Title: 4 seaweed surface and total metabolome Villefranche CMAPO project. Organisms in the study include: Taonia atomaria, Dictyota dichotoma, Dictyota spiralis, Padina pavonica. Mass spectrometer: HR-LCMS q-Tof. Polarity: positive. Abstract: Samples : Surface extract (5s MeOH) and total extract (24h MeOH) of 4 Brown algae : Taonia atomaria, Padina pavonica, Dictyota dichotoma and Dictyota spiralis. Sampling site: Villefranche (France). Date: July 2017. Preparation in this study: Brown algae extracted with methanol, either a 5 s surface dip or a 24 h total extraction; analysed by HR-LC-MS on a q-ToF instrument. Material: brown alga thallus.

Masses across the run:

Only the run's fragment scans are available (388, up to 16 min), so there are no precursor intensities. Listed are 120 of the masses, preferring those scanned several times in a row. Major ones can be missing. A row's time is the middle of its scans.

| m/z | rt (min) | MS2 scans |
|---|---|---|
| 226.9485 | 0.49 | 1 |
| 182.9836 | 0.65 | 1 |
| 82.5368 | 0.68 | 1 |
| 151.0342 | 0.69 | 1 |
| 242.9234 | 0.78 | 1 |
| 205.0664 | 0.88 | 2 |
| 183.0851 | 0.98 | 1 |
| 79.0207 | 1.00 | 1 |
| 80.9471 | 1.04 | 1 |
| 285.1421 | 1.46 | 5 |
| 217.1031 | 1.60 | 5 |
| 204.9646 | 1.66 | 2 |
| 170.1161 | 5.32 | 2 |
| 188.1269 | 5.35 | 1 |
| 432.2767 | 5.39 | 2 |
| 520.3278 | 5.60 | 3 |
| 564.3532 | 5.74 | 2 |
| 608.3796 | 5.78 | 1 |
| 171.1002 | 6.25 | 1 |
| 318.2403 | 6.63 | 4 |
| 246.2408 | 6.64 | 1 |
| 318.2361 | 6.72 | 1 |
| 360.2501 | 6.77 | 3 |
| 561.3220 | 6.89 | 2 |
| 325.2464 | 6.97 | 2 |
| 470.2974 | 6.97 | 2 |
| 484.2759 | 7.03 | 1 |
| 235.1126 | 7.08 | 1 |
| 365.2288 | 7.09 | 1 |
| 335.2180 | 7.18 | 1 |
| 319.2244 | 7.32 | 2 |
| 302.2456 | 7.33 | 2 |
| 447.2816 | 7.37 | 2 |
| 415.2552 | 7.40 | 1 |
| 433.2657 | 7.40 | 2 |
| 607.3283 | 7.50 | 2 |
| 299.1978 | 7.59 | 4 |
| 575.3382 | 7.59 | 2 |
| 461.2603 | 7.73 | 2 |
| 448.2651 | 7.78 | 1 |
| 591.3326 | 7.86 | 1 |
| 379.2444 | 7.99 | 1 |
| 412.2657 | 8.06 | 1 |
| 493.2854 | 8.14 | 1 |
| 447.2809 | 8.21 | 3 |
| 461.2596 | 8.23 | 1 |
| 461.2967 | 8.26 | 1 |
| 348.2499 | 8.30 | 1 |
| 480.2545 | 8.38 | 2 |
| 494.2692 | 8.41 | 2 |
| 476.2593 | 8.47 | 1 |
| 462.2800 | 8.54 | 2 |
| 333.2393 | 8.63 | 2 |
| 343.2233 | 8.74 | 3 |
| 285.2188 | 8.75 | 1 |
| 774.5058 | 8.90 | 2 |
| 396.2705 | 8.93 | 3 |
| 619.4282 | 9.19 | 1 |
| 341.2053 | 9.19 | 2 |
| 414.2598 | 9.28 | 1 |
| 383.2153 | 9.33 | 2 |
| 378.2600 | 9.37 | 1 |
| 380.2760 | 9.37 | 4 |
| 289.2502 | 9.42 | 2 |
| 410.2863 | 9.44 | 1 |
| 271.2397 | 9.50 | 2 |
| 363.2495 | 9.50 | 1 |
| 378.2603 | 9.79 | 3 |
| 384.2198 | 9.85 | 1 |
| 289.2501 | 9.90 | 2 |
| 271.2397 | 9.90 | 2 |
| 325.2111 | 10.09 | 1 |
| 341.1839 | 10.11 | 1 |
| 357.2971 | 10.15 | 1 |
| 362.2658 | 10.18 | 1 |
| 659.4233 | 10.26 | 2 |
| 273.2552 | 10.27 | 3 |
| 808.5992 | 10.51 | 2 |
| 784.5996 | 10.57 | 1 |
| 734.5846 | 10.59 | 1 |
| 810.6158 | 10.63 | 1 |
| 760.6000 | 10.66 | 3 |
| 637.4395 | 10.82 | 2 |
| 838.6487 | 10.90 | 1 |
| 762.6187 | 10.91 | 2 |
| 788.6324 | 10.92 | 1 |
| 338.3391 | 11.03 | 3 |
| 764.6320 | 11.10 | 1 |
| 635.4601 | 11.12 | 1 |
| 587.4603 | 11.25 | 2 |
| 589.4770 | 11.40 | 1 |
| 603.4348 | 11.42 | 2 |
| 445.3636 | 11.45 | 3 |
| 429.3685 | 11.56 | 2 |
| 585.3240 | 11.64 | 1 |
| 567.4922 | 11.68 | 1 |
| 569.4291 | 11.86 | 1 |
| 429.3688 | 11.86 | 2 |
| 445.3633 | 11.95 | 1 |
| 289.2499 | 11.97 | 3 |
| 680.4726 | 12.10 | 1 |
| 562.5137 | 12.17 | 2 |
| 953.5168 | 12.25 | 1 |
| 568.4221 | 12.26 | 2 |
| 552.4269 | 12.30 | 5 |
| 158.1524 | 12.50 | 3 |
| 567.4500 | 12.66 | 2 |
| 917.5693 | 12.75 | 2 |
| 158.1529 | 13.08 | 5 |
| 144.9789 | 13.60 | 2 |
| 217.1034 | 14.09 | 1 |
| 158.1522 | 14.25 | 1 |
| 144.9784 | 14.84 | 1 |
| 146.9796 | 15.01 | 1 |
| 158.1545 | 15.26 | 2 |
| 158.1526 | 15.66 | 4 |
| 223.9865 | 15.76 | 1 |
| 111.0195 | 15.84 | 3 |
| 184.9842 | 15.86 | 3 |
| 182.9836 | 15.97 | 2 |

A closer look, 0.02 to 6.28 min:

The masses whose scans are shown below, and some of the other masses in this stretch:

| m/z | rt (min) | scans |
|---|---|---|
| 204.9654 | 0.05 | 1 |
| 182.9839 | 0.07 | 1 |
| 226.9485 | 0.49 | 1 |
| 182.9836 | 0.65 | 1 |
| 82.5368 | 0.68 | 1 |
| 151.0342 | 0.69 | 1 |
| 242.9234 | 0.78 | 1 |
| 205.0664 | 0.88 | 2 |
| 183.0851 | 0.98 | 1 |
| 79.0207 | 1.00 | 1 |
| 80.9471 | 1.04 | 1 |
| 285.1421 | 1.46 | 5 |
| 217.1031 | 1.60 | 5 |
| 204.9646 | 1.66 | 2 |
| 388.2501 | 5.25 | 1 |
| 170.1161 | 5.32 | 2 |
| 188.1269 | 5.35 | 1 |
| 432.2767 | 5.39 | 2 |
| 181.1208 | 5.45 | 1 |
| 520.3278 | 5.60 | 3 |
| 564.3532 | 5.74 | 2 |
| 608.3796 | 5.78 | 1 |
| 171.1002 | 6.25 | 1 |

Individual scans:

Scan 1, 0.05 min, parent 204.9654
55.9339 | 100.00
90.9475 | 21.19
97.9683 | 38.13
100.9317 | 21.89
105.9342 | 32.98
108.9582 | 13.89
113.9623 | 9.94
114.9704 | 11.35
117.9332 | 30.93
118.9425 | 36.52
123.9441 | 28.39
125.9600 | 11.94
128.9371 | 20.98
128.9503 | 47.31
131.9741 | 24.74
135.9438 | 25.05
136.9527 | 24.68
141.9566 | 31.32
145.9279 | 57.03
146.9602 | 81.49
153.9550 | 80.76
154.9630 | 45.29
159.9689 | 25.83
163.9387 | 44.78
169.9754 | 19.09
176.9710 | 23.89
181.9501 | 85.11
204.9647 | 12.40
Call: Likely inorganic or metal-containing ion. Confidence 0.80.

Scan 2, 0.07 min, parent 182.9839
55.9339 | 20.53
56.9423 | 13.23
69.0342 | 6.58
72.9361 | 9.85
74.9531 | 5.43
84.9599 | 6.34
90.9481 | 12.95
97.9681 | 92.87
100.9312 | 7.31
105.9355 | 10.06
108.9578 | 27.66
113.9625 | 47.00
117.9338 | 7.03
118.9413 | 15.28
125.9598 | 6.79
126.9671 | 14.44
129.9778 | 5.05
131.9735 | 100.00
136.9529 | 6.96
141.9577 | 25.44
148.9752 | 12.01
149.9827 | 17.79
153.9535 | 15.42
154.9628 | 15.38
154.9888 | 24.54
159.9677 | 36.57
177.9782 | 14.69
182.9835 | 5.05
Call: Likely inorganic or metal-containing ion. Confidence 0.80.

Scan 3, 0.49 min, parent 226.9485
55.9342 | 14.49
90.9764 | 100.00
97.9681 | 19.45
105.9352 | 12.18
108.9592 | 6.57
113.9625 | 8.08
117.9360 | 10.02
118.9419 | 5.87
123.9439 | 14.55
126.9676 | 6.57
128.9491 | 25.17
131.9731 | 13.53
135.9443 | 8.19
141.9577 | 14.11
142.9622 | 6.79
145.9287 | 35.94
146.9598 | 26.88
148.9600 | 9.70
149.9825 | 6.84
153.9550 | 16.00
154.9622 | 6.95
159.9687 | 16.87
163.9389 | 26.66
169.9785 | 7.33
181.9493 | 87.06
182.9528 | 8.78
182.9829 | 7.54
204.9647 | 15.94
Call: Likely salt cluster ion. Confidence 0.65.

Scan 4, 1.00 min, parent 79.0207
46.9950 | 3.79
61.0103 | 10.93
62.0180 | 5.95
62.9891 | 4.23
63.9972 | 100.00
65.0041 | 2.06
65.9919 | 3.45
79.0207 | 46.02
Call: [M+H]+ of C2H6OS, probably Dimethyl sulfoxide, C[S+](C)[O-]. Confidence 0.78.
Peaks:
79.0207 precursor
62.9891 CH3OS+ (loss of CH4)
61.0103 C2H5S+ (loss of H2O)
Possible structures for C2H6OS [M+H]+ (probability):
78% Dimethyl sulfoxide, C[S+](C)[O-]
22% something else

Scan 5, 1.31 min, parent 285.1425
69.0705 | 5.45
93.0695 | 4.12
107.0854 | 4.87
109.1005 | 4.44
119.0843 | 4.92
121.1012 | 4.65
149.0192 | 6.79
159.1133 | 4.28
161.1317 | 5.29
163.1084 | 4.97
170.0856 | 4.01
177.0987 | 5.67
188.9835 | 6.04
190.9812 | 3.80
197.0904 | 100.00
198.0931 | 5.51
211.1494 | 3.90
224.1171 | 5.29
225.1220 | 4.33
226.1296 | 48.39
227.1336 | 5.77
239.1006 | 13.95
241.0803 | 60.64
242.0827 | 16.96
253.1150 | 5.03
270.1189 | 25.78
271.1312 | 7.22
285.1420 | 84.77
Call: Level 3: C13H20N2O5 | [M+H]+ | Palythene or isomer | CC=CNC1=C(OC)C(=NCC(=O)O)CC(O)(CO)C1 Alternative with the same formula: CCC=NC1=C(OC)C(=NCC(=O)O)CC(O)(CO)C1.
Peaks:
285.1420 precursor
270.1189 C12H18N2O5+•
241.0803 C10H13N2O5+ (loss of C3H8)
239.1006 C11H15N2O4+ (loss of C2H6O)
226.1296 C11H18N2O3+•
197.0904 C9H13N2O3+ (loss of C4H8O2)

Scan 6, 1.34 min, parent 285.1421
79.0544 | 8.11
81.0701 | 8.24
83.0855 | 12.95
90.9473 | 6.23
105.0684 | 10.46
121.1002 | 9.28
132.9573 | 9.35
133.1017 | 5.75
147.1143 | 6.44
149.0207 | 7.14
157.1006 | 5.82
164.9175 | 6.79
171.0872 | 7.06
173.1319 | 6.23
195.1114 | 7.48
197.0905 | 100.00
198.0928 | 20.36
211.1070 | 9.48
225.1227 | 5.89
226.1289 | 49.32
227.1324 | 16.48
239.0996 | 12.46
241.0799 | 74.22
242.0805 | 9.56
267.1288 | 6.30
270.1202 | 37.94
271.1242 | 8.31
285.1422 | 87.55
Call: Level 3: C13H20N2O5 | [M+H]+ | Palythene or isomer | CC=CNC1=C(OC)C(=NCC(=O)O)CC(O)(CO)C1 The spectrum does not separate it from CCC=NC1=C(OC)C(=NCC(=O)O)CC(O)(CO)C1.
Peaks:
285.1422 precursor
270.1202 C12H18N2O5+•
241.0799 C10H13N2O5+ (loss of C3H8)
226.1289 C11H18N2O3+•
197.0905 C9H13N2O3+ (loss of C4H8O2)
195.1114 C10H15N2O2+ (loss of C3H6O3)

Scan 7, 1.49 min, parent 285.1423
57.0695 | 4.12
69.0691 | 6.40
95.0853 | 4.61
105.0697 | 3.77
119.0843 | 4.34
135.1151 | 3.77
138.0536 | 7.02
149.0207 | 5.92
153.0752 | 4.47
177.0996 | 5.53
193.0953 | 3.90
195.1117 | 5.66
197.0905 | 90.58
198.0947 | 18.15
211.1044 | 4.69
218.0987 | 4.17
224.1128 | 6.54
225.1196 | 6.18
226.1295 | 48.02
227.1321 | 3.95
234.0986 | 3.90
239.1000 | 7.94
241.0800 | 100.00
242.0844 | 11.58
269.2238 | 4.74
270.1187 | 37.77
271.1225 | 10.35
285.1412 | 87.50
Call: Formula C13H20N2O5, ion [M+H]+. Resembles Palythene (O(C)C1=C(NC=CC)CC(O)(CO)CC1=NCC(=O)O) but not peak for peak; possibly an isomer. The spectrum does not separate it from CCC=NC1=C(OC)C(=NCC(=O)O)CC(O)(CO)C1.
Peaks:
285.1412 precursor
270.1187 C12H18N2O5+•
241.0800 C10H13N2O5+ (loss of C3H8)
226.1295 C11H18N2O3+•
197.0905 C9H13N2O3+ (loss of C4H8O2)
195.1117 C10H15N2O2+ (loss of C3H6O3)
138.0536 C7H8NO2+ (loss of C6H13NO3)

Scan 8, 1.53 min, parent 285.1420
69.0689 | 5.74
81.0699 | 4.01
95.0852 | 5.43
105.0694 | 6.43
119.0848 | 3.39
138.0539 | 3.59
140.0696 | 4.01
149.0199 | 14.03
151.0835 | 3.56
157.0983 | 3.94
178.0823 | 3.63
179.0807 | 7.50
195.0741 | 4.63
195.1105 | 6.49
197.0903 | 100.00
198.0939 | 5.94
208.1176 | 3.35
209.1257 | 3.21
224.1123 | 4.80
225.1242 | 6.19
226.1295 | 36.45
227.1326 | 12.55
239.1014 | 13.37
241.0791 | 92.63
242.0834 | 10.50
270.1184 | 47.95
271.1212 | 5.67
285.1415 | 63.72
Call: Palythene, CC=CNC1=C(OC)C(=NCC(=O)O)CC(O)(CO)C1; C13H20N2O5, [M+H]+. No standard was run. Confidence 0.94. Likely class: Carboxylic acids and derivatives.
Peaks:
285.1415 precursor
270.1184 C12H18N2O5+•
239.1014 C11H15N2O4+ (loss of C2H6O)
226.1295 C11H18N2O3+•
197.0903 C9H13N2O3+ (loss of C4H8O2)
179.0807 C9H11N2O2+ (loss of C4H10O3)
140.0696 C7H10NO2+ (loss of C6H11NO3)
105.0694 C8H9+ (loss of C5H12N2O5)
95.0852 C7H11+ (loss of C6H10N2O5)
81.0699 C6H9+
69.0689 C5H9+
Possible structures for C13H20N2O5 [M+H]+ (probability):
94% Palythene, CC=CNC1=C(OC)C(=NCC(=O)O)CC(O)(CO)C1
6% something else

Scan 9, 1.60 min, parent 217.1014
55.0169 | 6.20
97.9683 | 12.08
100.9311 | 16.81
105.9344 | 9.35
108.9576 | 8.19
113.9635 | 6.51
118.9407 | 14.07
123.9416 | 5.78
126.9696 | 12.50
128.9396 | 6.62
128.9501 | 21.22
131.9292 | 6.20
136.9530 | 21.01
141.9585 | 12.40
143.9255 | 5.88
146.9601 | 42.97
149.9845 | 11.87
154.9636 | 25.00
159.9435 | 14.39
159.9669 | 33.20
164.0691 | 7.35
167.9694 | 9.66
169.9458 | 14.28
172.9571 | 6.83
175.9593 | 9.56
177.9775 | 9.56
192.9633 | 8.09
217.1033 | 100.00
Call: Low-mass fragments fit 55.0169 C3H3O+. No formula scored well. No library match.

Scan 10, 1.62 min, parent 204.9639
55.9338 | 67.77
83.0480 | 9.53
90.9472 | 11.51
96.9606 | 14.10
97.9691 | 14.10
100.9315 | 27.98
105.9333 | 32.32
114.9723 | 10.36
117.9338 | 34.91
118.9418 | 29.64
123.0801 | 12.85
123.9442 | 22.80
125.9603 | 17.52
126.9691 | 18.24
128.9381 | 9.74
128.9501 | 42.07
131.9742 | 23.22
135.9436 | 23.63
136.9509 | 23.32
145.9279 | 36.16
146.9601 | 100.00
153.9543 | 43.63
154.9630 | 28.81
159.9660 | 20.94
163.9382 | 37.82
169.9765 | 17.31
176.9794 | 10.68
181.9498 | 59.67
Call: Likely inorganic or metal-containing ion. Confidence 0.80.

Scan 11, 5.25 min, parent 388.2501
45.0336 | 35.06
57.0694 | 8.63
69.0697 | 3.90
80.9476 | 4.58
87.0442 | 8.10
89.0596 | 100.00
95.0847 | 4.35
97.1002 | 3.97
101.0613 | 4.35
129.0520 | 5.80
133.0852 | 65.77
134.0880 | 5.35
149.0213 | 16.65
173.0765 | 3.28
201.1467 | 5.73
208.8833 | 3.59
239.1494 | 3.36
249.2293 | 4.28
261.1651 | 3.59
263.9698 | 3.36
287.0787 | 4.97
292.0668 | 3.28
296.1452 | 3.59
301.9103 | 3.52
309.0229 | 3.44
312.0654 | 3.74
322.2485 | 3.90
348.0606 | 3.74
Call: [M+NH4]+ of C16H34O9, probably Octaethylene glycol, OCCOCCOCCOCCOCCOCCOCCOCCO. Confidence 0.82. Likely class: Organooxygen compounds.
Peaks:
201.1467 C11H21O3+
95.0847 C7H11+
89.0596 C4H9O2+
87.0442 C4H7O2+
57.0694 C4H9+
45.0336 C2H5O+
Possible structures for C16H34O9 [M+NH4]+ (probability):
82% Octaethylene glycol, OCCOCCOCCOCCOCCOCCOCCOCCO
18% something else

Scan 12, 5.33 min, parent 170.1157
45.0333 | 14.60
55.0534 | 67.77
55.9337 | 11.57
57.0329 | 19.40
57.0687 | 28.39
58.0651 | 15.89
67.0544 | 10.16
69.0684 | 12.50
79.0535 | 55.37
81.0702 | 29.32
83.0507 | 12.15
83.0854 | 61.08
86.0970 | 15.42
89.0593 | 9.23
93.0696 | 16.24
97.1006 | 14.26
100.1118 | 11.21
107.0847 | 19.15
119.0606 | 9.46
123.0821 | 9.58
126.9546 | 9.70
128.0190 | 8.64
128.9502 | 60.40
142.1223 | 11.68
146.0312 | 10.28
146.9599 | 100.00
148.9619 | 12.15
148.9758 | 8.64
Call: Composition C9H16NO2+; not identified further. Confidence 0.96.
Peaks:
142.1223 C8H16NO+ (loss of CO)
107.0847 C8H11+ (loss of CH5NO2)
100.1118 C6H14N+ (loss of C3H2O2)
97.1006 C7H13+ (loss of C2H3NO2)
93.0696 C7H9+ (loss of C2H7NO2)
83.0854 C6H11+ (loss of C3H5NO2)
81.0702 C6H9+ (loss of C3H7NO2)
79.0535 C6H7+ (loss of C3H9NO2)
67.0544 C5H7+ (loss of C4H9NO2)
58.0651 C3H8N+ (loss of C6H8O2)
57.0687 C4H9+ (loss of C5H7NO2)
57.0329 C3H5O+ (loss of C6H11NO)
55.0534 C4H7+ (loss of C5H9NO2)
45.0333 C2H5O+ (loss of C7H11NO)

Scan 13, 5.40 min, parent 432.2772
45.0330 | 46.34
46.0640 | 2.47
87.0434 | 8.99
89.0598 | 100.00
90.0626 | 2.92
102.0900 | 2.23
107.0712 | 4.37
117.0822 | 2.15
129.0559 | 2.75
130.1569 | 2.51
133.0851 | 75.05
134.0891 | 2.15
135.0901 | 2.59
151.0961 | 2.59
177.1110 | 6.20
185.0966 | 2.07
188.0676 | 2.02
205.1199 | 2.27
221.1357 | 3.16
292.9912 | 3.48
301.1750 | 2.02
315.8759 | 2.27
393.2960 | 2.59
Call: [M+NH4]+ of C18H38O10, probably Nonaethylene glycol, OCCOCCOCCOCCOCCOCCOCCOCCOCCO. Confidence 0.79.
Peaks:
177.1110 C8H17O4+
89.0598 C4H9O2+
87.0434 C4H7O2+
45.0330 C2H5O+
Possible structures for C18H38O10 [M+NH4]+ (probability):
79% Nonaethylene glycol, OCCOCCOCCOCCOCCOCCOCCOCCOCCO
21% something else

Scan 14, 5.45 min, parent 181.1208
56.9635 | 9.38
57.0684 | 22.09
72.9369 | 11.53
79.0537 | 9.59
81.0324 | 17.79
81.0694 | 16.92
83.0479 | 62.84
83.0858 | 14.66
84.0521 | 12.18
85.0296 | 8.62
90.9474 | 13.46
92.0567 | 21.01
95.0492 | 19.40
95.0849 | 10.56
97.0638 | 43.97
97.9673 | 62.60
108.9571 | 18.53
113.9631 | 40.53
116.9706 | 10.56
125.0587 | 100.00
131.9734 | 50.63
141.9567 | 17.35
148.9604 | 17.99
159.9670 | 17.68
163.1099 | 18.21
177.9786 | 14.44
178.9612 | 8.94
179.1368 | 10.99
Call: Ion formula probably C11H17O2+. The call may need more than this one scan.

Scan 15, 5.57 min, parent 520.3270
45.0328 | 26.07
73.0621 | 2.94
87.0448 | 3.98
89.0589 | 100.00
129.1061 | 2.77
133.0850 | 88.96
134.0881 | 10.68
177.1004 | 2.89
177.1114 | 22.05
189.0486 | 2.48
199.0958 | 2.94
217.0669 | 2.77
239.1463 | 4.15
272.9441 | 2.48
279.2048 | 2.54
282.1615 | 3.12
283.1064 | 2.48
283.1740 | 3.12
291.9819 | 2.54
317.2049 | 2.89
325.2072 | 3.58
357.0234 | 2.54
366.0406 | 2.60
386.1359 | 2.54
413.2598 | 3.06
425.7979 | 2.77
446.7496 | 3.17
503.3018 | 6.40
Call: undecaethylene glycol, OCCOCCOCCOCCOCCOCCOCCOCCOCCOCCOCCO; C22H46O12, [M+NH4]+. No standard was run. Confidence 0.92. Likely class: Organooxygen compounds.
Peaks:
503.3018 C22H47O12+ (loss of NH3)
177.1114 C8H17O4+
89.0589 C4H9O2+
45.0328 C2H5O+
Possible structures for C22H46O12 [M+NH4]+ (probability):
92% undecaethylene glycol, OCCOCCOCCOCCOCCOCCOCCOCCOCCOCCOCCO
8% something else

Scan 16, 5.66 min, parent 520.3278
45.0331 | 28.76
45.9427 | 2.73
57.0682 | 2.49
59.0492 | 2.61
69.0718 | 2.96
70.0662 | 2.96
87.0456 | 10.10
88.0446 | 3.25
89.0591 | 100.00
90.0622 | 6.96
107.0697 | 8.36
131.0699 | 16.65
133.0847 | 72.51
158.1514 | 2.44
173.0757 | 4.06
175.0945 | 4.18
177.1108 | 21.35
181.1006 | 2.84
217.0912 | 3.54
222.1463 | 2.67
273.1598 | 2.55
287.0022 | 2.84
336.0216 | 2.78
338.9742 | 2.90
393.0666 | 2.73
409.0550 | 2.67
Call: Formula C22H46O12, ion [M+NH4]+. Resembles undecaethylene glycol (OCCOCCOCCOCCOCCOCCOCCOCCOCCOCCOCCO) but not peak for peak; possibly an isomer.
Peaks:
177.1108 C8H17O4+
175.0945 C8H15O4+
133.0847 C6H13O3+
131.0699 C6H11O3+
89.0591 C4H9O2+

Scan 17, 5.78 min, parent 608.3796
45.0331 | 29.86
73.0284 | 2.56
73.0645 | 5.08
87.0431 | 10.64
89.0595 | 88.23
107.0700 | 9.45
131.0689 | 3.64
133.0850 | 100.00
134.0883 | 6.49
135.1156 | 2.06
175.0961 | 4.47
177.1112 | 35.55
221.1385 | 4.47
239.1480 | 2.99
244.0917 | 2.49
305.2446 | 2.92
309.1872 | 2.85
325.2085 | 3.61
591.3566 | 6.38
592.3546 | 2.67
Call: [M+NH4]+ of C26H54O14. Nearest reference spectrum HO-PEG13-OH, OCCOCCOCCOCCOCCOCCOCCOCCOCCOCCOCCOCCOCCO; the fit is partial, so an isomer is as likely.
Peaks:
177.1112 C8H17O4+
133.0850 C6H13O3+
89.0595 C4H9O2+
87.0431 C4H7O2+
73.0645 C4H9O+

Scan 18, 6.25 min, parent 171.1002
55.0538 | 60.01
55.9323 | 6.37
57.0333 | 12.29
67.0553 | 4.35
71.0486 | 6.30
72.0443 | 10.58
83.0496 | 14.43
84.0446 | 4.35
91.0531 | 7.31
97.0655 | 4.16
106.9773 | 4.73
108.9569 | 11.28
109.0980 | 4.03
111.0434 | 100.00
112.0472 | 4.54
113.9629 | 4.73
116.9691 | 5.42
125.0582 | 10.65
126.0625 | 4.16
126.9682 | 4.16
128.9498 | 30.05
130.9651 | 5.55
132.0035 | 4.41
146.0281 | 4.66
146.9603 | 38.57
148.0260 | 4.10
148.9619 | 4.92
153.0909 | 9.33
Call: Likely formula C9H14O3 ([M+H]+, ion C9H15O3+). Confidence 0.76.
Peaks:
153.0909 C9H13O2+ (loss of H2O)
125.0582 C7H9O2+ (loss of C2H6O)
111.0434 C6H7O2+ (loss of C3H8O)
91.0531 C7H7+
83.0496 C5H7O+ (loss of C4H8O2)
71.0486 C4H7O+ (loss of C5H8O2)
57.0333 C3H5O+ (loss of C6H10O2)
55.0538 C4H7+ (loss of C5H8O3)
Possible structures for C9H14O3 [M+H]+ (probability):
8% Aspilactonol A, CC(O)CCC1=CC(C)OC1=O
3% 6-methyl-2-propan-2-yloxy-2H-pyran-5-one, CC(C)OC1C=CC(=O)C(C)O1
89% something else

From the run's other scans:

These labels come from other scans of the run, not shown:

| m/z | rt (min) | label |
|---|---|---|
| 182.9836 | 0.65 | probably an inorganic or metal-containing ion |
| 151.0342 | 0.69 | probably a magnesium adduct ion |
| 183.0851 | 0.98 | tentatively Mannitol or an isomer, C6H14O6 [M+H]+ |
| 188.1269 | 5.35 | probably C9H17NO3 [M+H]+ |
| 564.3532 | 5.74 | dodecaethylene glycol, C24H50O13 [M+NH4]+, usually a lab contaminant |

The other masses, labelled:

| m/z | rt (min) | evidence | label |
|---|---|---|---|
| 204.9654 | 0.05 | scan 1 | probably an inorganic or metal-containing ion |
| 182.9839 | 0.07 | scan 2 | probably an inorganic or metal-containing ion |
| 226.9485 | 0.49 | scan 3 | probably a salt cluster ion |
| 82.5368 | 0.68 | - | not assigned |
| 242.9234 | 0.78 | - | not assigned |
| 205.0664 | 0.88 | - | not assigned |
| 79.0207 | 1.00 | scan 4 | likely Dimethyl sulfoxide, C2H6OS [M+H]+, usually a lab contaminant |
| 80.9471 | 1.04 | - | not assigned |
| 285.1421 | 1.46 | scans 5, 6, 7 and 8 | Palythene, C13H20N2O5 [M+H]+ |
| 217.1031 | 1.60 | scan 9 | not assigned |
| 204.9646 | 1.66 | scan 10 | probably an inorganic or metal-containing ion |
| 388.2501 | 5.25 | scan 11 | likely Octaethylene glycol, C16H34O9 [M+NH4]+, usually a lab contaminant |
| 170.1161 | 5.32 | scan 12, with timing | probably [M+H-H2O]+ of the molecule that gives 188.1269 (C9H17NO3) |
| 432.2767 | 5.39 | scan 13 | likely Nonaethylene glycol, C18H38O10 [M+NH4]+, usually a lab contaminant |
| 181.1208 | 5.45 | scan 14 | tentatively C11H17O2+ |
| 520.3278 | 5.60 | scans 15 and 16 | undecaethylene glycol, C22H46O12 [M+NH4]+, usually a lab contaminant |
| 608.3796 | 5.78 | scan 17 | tentatively HO-PEG13-OH or an isomer, C26H54O14 [M+NH4]+, usually a lab contaminant |
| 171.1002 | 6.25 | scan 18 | probably C9H14O3 [M+H]+ |

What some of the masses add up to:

- At 5.35 min, 2 masses probably come from one molecule, C9H17NO3: 188.1269 [M+H]+ and 170.1161 [M+H-H2O]+.